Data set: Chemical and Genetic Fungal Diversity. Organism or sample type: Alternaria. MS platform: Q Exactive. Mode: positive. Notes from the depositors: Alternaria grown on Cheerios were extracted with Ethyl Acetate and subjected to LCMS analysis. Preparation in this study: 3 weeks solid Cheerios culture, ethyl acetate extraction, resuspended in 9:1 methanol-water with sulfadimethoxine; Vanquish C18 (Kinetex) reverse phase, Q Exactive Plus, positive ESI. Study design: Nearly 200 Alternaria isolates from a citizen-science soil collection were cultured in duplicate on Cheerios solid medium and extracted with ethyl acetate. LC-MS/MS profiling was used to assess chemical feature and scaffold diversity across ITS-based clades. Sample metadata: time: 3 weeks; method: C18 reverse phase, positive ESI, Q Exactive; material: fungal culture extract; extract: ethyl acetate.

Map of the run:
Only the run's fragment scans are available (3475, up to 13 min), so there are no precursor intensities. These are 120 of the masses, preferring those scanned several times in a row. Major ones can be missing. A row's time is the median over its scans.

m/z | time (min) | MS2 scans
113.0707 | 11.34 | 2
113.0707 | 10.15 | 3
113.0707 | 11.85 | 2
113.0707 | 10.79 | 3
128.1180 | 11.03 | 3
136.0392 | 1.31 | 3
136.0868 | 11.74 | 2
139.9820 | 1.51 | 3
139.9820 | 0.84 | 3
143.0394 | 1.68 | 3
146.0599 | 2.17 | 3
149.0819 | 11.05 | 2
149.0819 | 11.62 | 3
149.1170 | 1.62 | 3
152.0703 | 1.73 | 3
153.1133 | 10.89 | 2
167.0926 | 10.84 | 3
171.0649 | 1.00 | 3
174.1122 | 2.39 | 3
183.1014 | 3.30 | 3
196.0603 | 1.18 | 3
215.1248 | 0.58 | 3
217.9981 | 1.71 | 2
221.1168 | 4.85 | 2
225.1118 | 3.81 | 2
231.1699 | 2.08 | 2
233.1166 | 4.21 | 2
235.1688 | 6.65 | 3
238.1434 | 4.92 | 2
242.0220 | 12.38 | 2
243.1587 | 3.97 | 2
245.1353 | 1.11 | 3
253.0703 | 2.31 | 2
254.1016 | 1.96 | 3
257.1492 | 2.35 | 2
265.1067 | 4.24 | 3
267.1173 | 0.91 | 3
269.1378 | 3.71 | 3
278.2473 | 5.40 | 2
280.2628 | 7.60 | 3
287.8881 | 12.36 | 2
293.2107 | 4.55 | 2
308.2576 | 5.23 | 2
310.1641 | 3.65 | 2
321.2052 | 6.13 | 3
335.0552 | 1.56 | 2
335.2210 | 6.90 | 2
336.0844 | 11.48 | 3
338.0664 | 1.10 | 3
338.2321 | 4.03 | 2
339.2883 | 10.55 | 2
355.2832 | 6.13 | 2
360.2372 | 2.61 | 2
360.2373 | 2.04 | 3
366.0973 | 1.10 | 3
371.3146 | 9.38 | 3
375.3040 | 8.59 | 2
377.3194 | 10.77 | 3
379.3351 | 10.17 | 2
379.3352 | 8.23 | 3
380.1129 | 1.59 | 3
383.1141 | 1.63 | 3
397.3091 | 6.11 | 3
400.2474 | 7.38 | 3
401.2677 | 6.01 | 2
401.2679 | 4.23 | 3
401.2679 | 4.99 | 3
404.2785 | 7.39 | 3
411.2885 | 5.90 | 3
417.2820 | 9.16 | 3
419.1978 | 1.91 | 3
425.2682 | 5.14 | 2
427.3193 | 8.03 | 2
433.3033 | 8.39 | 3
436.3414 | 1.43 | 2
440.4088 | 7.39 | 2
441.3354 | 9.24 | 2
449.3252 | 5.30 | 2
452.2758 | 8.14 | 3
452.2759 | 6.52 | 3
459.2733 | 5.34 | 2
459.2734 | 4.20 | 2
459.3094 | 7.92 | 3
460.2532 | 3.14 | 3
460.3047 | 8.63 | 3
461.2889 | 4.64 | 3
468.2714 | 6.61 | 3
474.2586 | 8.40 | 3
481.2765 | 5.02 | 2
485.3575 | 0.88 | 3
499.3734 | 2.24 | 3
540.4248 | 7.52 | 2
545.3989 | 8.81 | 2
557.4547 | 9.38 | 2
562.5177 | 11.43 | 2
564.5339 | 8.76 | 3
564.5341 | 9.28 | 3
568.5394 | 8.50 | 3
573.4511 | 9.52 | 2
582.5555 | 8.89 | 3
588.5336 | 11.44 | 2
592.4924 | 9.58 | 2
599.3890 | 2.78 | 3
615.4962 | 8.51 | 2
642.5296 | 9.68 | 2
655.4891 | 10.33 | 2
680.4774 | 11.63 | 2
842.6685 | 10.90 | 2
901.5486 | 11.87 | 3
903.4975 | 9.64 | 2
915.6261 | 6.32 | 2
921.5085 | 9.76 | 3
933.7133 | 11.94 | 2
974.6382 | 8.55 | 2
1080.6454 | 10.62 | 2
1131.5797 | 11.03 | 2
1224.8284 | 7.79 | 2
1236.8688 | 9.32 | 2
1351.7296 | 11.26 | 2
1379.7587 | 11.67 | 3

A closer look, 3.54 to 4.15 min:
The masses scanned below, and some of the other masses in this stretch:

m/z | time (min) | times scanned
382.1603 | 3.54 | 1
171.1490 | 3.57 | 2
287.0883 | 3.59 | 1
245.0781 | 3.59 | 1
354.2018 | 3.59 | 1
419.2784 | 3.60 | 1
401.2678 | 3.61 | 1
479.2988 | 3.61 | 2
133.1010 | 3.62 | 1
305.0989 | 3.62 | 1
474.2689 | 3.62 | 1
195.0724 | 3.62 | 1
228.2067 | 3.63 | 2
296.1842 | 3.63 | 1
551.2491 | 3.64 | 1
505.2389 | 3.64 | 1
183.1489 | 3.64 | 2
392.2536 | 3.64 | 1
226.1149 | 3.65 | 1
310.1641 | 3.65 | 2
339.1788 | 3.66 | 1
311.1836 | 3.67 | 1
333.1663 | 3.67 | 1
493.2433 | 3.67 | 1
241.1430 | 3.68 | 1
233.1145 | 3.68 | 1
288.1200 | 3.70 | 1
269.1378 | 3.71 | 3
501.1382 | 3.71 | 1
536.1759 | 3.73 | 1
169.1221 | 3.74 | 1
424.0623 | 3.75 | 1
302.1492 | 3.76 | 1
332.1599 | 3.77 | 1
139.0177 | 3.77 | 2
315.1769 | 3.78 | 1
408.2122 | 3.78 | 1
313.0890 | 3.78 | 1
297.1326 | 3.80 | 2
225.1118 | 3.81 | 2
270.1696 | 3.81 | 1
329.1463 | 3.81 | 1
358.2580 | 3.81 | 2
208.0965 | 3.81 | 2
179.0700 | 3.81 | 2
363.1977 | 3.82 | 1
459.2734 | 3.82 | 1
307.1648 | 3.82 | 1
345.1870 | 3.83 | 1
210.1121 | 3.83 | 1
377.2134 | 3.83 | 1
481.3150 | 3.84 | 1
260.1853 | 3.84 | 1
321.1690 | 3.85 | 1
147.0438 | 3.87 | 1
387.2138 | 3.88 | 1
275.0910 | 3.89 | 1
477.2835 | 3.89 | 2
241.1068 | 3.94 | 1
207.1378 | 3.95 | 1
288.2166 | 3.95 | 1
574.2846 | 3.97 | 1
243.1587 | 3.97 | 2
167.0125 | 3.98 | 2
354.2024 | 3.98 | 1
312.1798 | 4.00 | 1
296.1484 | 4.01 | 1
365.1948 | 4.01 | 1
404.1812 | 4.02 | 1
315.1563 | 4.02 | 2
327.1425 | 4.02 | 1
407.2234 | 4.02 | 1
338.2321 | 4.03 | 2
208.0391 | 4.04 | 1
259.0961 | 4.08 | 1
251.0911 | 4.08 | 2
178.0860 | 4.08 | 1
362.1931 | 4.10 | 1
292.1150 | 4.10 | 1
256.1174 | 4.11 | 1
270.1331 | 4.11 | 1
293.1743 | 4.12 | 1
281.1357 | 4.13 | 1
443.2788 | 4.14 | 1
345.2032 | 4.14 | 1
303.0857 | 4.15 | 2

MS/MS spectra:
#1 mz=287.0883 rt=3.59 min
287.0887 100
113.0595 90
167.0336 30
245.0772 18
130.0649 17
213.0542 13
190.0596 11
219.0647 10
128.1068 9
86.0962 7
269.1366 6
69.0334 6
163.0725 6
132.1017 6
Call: Fragment formulas: 245.0772 C12H14NaO4+, 167.0336 C8H7O4+, 113.0595 C6H9O2+. C14H16NaO5+; most likely C14H16O5 as [M+Na]+. No structure assigned. Confidence 0.79.

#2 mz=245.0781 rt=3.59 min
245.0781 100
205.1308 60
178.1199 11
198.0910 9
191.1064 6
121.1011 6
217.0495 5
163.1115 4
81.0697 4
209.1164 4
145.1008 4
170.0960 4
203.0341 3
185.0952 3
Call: Best ion formula, uncertain: C12H14NaO4+.

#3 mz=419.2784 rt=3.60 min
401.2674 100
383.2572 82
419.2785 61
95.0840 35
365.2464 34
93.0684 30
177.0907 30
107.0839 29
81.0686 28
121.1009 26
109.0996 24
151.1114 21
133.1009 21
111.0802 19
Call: C25H39O5+; most likely C25H38O5 as [M+H]+. No structure assigned. Confidence 0.73.

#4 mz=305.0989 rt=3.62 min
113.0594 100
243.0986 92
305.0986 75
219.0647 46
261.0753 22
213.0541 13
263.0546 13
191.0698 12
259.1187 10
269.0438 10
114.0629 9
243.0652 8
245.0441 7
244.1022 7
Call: Assigned ions: 243.0986 C13H16NaO3+, 219.0647 C12H11O4+, 213.0541 C13H9O3+, 113.0594 C6H9O2+. C14H18NaO6+; most likely C14H18O6 as [M+Na]+. No structure assigned. Confidence 0.93.

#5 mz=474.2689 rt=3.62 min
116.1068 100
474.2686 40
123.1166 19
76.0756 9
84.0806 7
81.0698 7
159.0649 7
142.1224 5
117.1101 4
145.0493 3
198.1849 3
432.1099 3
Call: Assigned ions: 123.1166 C9H15+, 116.1068 C6H14NO+. Best ion formula, uncertain: C23H40NO9+. Confidence 0.51.

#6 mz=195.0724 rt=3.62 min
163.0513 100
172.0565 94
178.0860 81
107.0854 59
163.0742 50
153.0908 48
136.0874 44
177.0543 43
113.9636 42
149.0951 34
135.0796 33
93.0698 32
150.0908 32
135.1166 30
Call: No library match. No formula scored well. By mass alone: 150.0908 C9H12NO+.

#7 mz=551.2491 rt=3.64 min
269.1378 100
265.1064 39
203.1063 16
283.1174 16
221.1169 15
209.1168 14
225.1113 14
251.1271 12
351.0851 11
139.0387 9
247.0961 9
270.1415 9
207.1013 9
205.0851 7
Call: Peaks explained: 269.1378 C14H21O5+, 265.1064 C14H17O5+, 203.1063 C13H15O2+. C28H39O11+; most likely C28H38O11 as [M+H]+. No structure assigned. Confidence 0.77.

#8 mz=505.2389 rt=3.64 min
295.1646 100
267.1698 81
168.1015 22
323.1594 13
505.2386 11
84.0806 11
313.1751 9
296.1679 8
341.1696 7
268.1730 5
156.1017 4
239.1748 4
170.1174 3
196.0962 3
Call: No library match. Formula candidates: C23H41N2O6S2+, score 0.33. By mass alone: 84.0806 C5H10N+.

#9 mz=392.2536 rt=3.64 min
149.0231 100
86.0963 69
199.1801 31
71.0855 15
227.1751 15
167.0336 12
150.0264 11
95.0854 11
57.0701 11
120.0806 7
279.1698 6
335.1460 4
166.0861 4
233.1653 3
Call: Assigned product ions: 199.1801 C11H23N2O+, 149.0231 C8H5O3+, 86.0963 C5H12N+, 71.0855 C5H11+. [M+H]+ of C21H33N3O4; a weak lead is Leu-Leu-Phe, CC(C)CC(N)C(=O)NC(CC(C)C)C(=O)NC(Cc1ccccc1)C(=O)O or something close to it. Confidence 0.52. Likely class: Polypeptides.
Possible structures for C21H33N3O4 [M+H]+ (probability): 0.23 Leu-Leu-Phe, CC(C)CC(N)C(=O)NC(CC(C)C)C(=O)NC(Cc1ccccc1)C(=O)O; 0.10 Leu-Ile-Phe, CCC(C)C(NC(=O)C(N)CC(C)C)C(=O)NC(Cc1ccccc1)C(=O)O; 0.06 Ile-Leu-Phe, CCC(C)C(N)C(=O)NC(CC(C)C)C(=O)NC(Cc1ccccc1)C(=O)O; 0.06 Ile-Ile-Phe, CCC(C)C(N)C(=O)NC(C(=O)NC(Cc1ccccc1)C(=O)O)C(C)CC; 0.55 other

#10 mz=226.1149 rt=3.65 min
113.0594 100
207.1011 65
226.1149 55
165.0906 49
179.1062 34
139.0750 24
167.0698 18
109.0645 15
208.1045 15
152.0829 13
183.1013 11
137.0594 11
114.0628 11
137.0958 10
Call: C12H17O4+; most likely C12H16O4 as [M+H]+. No structure assigned. What was isolated is the M+1 isotope of that ion. Confidence 0.90.

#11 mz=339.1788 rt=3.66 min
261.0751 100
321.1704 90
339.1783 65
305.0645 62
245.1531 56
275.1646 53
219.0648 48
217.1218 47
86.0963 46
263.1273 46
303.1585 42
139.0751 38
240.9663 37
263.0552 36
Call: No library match. No formula scored well. Losses from the precursor: 2 H2O to 303.1585. By mass alone: 139.0751 C8H11O2+, 86.0963 C5H12N+. Commonly read as 86.0963 (leucine or isoleucine immonium), though other structures fit.

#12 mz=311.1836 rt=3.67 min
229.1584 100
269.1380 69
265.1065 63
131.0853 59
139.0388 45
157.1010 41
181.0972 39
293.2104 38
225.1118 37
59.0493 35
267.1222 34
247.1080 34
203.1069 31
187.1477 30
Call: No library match. No formula scored well. Losses from the precursor: C3H6 to 269.1380. By mass alone: 157.1010 C12H13+, 139.0388 C7H7O3+, 131.0853 C10H11+, 59.0493 C3H7O+.

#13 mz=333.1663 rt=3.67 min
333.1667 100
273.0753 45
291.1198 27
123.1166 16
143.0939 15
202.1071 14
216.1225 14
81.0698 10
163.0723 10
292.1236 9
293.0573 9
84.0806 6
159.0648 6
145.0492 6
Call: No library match. No formula scored well. Losses from the precursor: C3H6 to 291.1198. By mass alone: 159.0648 C7H11O4+, 145.0492 C6H9O4+, 123.1166 C9H15+, 84.0806 C5H10N+, 81.0698 C6H9+.

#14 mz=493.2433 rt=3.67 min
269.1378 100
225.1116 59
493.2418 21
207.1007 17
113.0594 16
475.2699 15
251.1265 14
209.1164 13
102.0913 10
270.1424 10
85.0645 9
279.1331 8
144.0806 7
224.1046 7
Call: Fragment formulas: 269.1378 C14H21O5+, 225.1116 C12H17O4+, 207.1007 C12H15O3+, 113.0594 C6H9O2+. Best ion formula, uncertain: C26H37O9+. Confidence 0.81.

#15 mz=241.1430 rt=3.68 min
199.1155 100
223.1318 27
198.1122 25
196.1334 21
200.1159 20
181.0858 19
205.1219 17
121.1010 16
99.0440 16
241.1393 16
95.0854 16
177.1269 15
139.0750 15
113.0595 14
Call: Assigned ions: 223.1318 C13H19O3+, 205.1219 C13H17O2+, 181.0858 C10H13O3+, 177.1269 C12H17O+, 99.0440 C5H7O2+, 95.0854 C7H11+. C13H21O4+; most likely C13H20O4 as [M+H]+. No structure assigned. Confidence 0.87.

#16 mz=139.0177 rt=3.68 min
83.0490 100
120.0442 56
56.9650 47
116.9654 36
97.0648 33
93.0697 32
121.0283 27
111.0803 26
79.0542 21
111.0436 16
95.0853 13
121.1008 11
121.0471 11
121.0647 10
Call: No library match. No formula scored well.

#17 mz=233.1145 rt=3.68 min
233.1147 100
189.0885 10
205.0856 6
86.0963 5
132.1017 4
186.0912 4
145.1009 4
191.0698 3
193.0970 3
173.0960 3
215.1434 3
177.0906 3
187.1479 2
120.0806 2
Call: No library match. No formula scored well. By mass alone: 132.1017 C6H14NO2+, 86.0963 C5H12N+. Commonly read as 86.0963 (leucine or isoleucine immonium), though other structures fit.

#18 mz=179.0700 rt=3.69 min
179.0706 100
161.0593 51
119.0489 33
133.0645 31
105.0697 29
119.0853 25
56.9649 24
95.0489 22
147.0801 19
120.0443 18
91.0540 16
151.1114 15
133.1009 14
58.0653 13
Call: Assigned product ions: 161.0593 C10H9O2+, 133.0645 C9H9O+, 119.0489 C8H7O+, 105.0697 C8H9+, 95.0489 C6H7O+, 91.0540 C7H7+. C10H11O3+; most likely C10H10O3 as [M+H]+. No structure assigned. Confidence 0.85.

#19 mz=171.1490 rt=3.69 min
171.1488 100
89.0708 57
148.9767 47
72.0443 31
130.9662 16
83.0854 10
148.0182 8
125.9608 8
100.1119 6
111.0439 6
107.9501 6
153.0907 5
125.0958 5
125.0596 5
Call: Assigned ions: 89.0708 C3H9N2O+, 83.0854 C6H11+, 72.0443 C3H6NO+. Tentatively 3-Cyclohexyl-1,1-dimethylurea, CN(C)C(=O)NC1CCCCC1 (C9H18N2O, [M+H]+). Confidence 0.57.
Possible structures for C9H18N2O [M+H]+ (probability): 0.57 3-Cyclohexyl-1,1-dimethylurea, CN(C)C(=O)NC1CCCCC1; 0.43 other

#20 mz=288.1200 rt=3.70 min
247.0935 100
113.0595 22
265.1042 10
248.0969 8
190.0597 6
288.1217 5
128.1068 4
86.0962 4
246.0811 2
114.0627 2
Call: Best ion formula, uncertain: C14H19NNaO4+. Another ion of the same compound would help confirm this. Confidence 0.60.

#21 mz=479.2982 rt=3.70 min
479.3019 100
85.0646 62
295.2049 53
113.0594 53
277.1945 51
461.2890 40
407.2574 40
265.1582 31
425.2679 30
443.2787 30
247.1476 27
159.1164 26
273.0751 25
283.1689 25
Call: Fragment formulas: 461.2890 C27H41O6+, 407.2574 C27H35O3+, 113.0594 C6H9O2+, 85.0646 C5H9O+. C27H43O7+; most likely C27H42O7 as [M+H]+. No structure assigned. Confidence 0.86. Likely class: Steroids and steroid derivatives.

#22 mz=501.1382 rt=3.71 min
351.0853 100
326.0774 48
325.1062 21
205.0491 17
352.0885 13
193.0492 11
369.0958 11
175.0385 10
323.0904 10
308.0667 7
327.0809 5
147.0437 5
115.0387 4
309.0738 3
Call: Assigned product ions: 351.0853 C20H15O6+, 325.1062 C19H17O5+, 205.0491 C11H9O4+. C25H25O11+; most likely C25H24O11 as [M+H]+. No structure assigned. Confidence 0.75.

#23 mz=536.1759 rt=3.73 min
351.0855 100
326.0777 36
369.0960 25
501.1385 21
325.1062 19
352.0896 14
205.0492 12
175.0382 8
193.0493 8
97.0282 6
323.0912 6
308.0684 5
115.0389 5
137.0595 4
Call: Peaks explained: 501.1385 C25H25O11+, 369.0960 C20H17O7+, 325.1062 C19H17O5+, 205.0492 C11H9O4+. C25H30NO12+; most likely C25H26O12 as [M+NH4]+. No structure assigned.

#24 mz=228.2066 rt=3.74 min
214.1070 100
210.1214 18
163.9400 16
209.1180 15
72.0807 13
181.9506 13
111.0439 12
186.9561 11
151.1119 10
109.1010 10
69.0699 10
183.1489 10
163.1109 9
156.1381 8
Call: The ion is C12H26N3O+. This scan alone may not settle the call. Much of the strong signal is not assigned to this ion.

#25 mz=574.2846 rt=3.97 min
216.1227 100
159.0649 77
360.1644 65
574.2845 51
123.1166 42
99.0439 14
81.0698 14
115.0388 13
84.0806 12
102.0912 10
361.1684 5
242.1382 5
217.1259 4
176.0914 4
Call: Best ion formula, uncertain: C27H44NO12+. Confidence 0.78.

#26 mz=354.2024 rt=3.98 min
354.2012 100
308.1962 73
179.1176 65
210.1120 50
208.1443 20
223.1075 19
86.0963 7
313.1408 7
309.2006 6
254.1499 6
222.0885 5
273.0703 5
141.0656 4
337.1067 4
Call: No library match. Formula candidates: C17H28N3O5+, score 0.30. Losses from the precursor: CH2O2 to 308.1962, C6H10O4 to 208.1443. By mass alone: 141.0656 C6H9N2O2+, 86.0963 C5H12N+.

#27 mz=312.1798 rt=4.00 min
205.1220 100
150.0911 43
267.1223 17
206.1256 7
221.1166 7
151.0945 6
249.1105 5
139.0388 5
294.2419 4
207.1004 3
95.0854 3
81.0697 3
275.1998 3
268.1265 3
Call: The ion is C16H26NO5+. This scan alone may not settle the call. Confidence 0.97.

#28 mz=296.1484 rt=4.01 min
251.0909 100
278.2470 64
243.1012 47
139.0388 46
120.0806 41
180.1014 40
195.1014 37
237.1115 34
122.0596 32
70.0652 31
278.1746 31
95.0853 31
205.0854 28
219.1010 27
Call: Fragments: 251.0909 C13H15O5+, 243.1012 C15H15O3+. Best ion formula, uncertain: C15H22NO5+. Confidence 0.81.

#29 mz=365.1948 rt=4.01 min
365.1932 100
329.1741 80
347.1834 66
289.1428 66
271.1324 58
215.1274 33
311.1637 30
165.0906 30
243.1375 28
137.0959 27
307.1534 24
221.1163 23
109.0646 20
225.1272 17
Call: Fragment formulas: 329.1741 C20H25O4+, 289.1428 C17H21O4+. Best ion formula, uncertain: C20H29O6+. Confidence 0.81.

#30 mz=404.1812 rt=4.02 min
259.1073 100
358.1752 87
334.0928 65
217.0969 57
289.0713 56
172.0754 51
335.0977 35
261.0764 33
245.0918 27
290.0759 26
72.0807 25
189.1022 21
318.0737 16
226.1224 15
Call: Fragments: 358.1752 C19H24N3O4+, 259.1073 C14H15N2O3+, 217.0969 C12H13N2O2+, 172.0754 C11H10NO+. C20H26N3O6+; most likely C20H25N3O6 as [M+H]+. No structure assigned. Confidence 0.80.

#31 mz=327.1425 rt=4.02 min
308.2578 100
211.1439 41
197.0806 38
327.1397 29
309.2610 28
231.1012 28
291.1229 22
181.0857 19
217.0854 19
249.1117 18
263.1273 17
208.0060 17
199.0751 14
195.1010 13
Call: Best ion formula, uncertain: C16H23O7+. The call may need more than this one scan.

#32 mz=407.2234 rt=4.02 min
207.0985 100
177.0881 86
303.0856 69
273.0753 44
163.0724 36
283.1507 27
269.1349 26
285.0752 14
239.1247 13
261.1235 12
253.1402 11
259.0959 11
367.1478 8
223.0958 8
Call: C15H31N6O7+; most likely C15H30N6O7 as [M+H]+. No structure assigned. Confidence 0.70.
Possible structures for C15H30N6O7 [M+H]+ (probability): 0.49 COCOCN(COC)c1nc(N(CO)COC)nc(N(COC)COC)n1; 0.51 other

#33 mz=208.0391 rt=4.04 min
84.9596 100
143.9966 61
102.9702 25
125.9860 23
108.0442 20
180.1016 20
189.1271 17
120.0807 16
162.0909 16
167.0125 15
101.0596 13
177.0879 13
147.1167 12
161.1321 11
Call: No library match. No formula scored well.

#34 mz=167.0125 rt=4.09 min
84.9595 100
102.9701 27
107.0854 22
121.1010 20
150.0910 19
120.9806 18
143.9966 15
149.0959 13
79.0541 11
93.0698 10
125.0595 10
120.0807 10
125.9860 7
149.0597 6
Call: Probably not a sample metabolite as such: calcium adduct ion, CaC5H7N2O2+. This scan alone may not settle the call. Confidence 0.74.

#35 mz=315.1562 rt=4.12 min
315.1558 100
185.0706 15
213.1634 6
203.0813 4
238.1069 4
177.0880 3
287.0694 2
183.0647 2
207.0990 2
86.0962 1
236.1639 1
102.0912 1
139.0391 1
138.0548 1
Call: Best ion formula, uncertain: C17H24NaO4+. Another ion of the same compound would help confirm this.

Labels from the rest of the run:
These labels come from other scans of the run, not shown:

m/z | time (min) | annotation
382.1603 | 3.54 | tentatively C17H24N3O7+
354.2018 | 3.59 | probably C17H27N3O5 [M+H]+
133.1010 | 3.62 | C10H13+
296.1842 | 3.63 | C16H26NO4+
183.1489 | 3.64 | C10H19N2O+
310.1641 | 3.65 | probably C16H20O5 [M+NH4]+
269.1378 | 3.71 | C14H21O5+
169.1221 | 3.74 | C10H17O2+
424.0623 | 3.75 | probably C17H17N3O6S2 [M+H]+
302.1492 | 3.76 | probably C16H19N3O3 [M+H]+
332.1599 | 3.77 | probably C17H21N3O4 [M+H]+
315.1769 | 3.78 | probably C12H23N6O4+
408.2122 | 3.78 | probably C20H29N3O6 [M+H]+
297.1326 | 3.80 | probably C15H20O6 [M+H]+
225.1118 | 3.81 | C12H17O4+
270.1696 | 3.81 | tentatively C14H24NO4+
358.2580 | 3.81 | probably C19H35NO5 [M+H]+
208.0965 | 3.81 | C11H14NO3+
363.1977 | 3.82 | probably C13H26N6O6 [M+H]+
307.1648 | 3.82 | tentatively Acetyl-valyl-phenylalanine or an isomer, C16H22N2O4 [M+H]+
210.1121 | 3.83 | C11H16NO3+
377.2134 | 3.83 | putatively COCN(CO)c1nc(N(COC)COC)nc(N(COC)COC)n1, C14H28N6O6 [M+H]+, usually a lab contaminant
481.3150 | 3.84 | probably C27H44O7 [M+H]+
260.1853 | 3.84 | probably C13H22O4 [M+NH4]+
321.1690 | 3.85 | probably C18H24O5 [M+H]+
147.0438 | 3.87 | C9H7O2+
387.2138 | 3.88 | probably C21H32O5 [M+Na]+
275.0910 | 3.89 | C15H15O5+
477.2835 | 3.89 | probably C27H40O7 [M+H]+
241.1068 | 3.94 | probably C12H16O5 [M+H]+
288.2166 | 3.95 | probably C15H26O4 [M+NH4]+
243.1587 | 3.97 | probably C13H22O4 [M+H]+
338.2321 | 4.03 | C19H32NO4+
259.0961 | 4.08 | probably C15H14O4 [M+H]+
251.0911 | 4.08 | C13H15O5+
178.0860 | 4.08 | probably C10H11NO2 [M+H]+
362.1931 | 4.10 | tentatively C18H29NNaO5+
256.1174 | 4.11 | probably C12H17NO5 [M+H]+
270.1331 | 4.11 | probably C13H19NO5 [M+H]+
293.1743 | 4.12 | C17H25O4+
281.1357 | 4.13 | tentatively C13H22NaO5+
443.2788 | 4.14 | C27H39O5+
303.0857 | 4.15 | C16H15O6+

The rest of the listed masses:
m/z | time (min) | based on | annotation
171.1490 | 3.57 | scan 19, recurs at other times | tentatively 3-Cyclohexyl-1,1-dimethylurea, C9H18N2O [M+H]+ (perhaps background, or a peak's tail)
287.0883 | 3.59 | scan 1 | probably C14H16O5 [M+Na]+
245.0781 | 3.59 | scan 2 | tentatively C12H14NaO4+
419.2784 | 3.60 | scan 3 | probably C25H38O5 [M+H]+
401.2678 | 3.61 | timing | probably [M+H-H2O]+ of the molecule that gives 419.2784 (C25H38O5)
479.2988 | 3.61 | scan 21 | probably C27H42O7 [M+H]+
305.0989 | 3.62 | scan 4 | probably C14H18O6 [M+Na]+
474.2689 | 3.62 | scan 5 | tentatively C23H40NO9+
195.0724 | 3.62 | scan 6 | not assigned
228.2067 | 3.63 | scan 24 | probably C12H26N3O+ (the spectrum may be mixed)
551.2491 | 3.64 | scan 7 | probably C28H38O11 [M+H]+
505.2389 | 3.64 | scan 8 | not assigned
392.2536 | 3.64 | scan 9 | tentatively Leu-Leu-Phe or an isomer, C21H33N3O4 [M+H]+
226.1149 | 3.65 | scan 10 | perhaps an isotope peak of C12H17O4+
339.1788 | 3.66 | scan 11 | not assigned
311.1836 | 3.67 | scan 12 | not assigned
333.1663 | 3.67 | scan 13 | not assigned
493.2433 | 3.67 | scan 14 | tentatively C26H37O9+
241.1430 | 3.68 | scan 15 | probably C13H20O4 [M+H]+
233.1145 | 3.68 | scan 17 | not assigned
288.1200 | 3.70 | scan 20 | tentatively C14H19NNaO4+
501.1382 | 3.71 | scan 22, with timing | probably [M+H-H2O]+ of the molecule that gives 536.1759 (C25H26O12)
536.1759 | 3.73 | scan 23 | probably C25H26O12 [M+NH4]+
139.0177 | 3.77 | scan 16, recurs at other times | not assigned (perhaps background, or a peak's tail)
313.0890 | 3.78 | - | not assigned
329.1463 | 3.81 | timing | probably [M+Na]+ of the molecule that gives 307.1648 (tentatively Acetyl-valyl-phenylalanine or an isomer)
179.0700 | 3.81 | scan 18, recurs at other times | probably C10H10O3 [M+H]+ (perhaps background, or a peak's tail)
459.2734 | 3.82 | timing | probably [M+H-H2O]+ of the molecule that gives 477.2835 (C27H40O7)
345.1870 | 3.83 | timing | probably [M+H-H2O]+ of the molecule that gives 363.1977 (C13H26N6O6)
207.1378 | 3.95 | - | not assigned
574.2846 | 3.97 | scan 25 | tentatively C27H44NO12+
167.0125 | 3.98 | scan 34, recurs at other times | probably a calcium adduct ion (perhaps background, or a peak's tail)
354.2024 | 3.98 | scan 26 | not assigned
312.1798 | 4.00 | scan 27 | probably C16H26NO5+
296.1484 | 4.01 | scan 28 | tentatively C15H22NO5+
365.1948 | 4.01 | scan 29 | tentatively C20H29O6+
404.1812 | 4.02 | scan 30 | probably C20H25N3O6 [M+H]+
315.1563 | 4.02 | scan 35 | tentatively C17H24NaO4+
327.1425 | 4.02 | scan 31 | tentatively C16H23O7+
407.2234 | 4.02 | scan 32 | probably C15H30N6O7 [M+H]+
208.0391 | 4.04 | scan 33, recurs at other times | not assigned (perhaps background, or a peak's tail)
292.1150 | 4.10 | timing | probably [M+Na]+ of the molecule that gives 270.1331 (C13H19NO5)
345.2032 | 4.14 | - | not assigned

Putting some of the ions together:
- At 3.60 min, 2 masses probably come from one molecule, C25H38O5: 419.2784 [M+H]+ and 401.2678 [M+H-H2O]+.
- At 3.73 min, 2 masses probably come from one molecule, C25H26O12: 536.1759 [M+NH4]+ and 501.1382 [M+H-H2O]+.
- At 3.82 min, 2 masses probably come from one molecule, C13H26N6O6: 363.1977 [M+H]+ and 345.1870 [M+H-H2O]+.
- At 3.82 min, 2 masses probably come from one molecule, tentatively Acetyl-valyl-phenylalanine or an isomer (C16H22N2O4): 307.1648 [M+H]+ and 329.1463 [M+Na]+.
- At 3.89 min, 2 masses probably come from one molecule, C27H40O7: 477.2835 [M+H]+ and 459.2734 [M+H-H2O]+.
- At 4.11 min, 2 masses probably come from one molecule, C13H19NO5: 270.1331 [M+H]+ and 292.1150 [M+Na]+.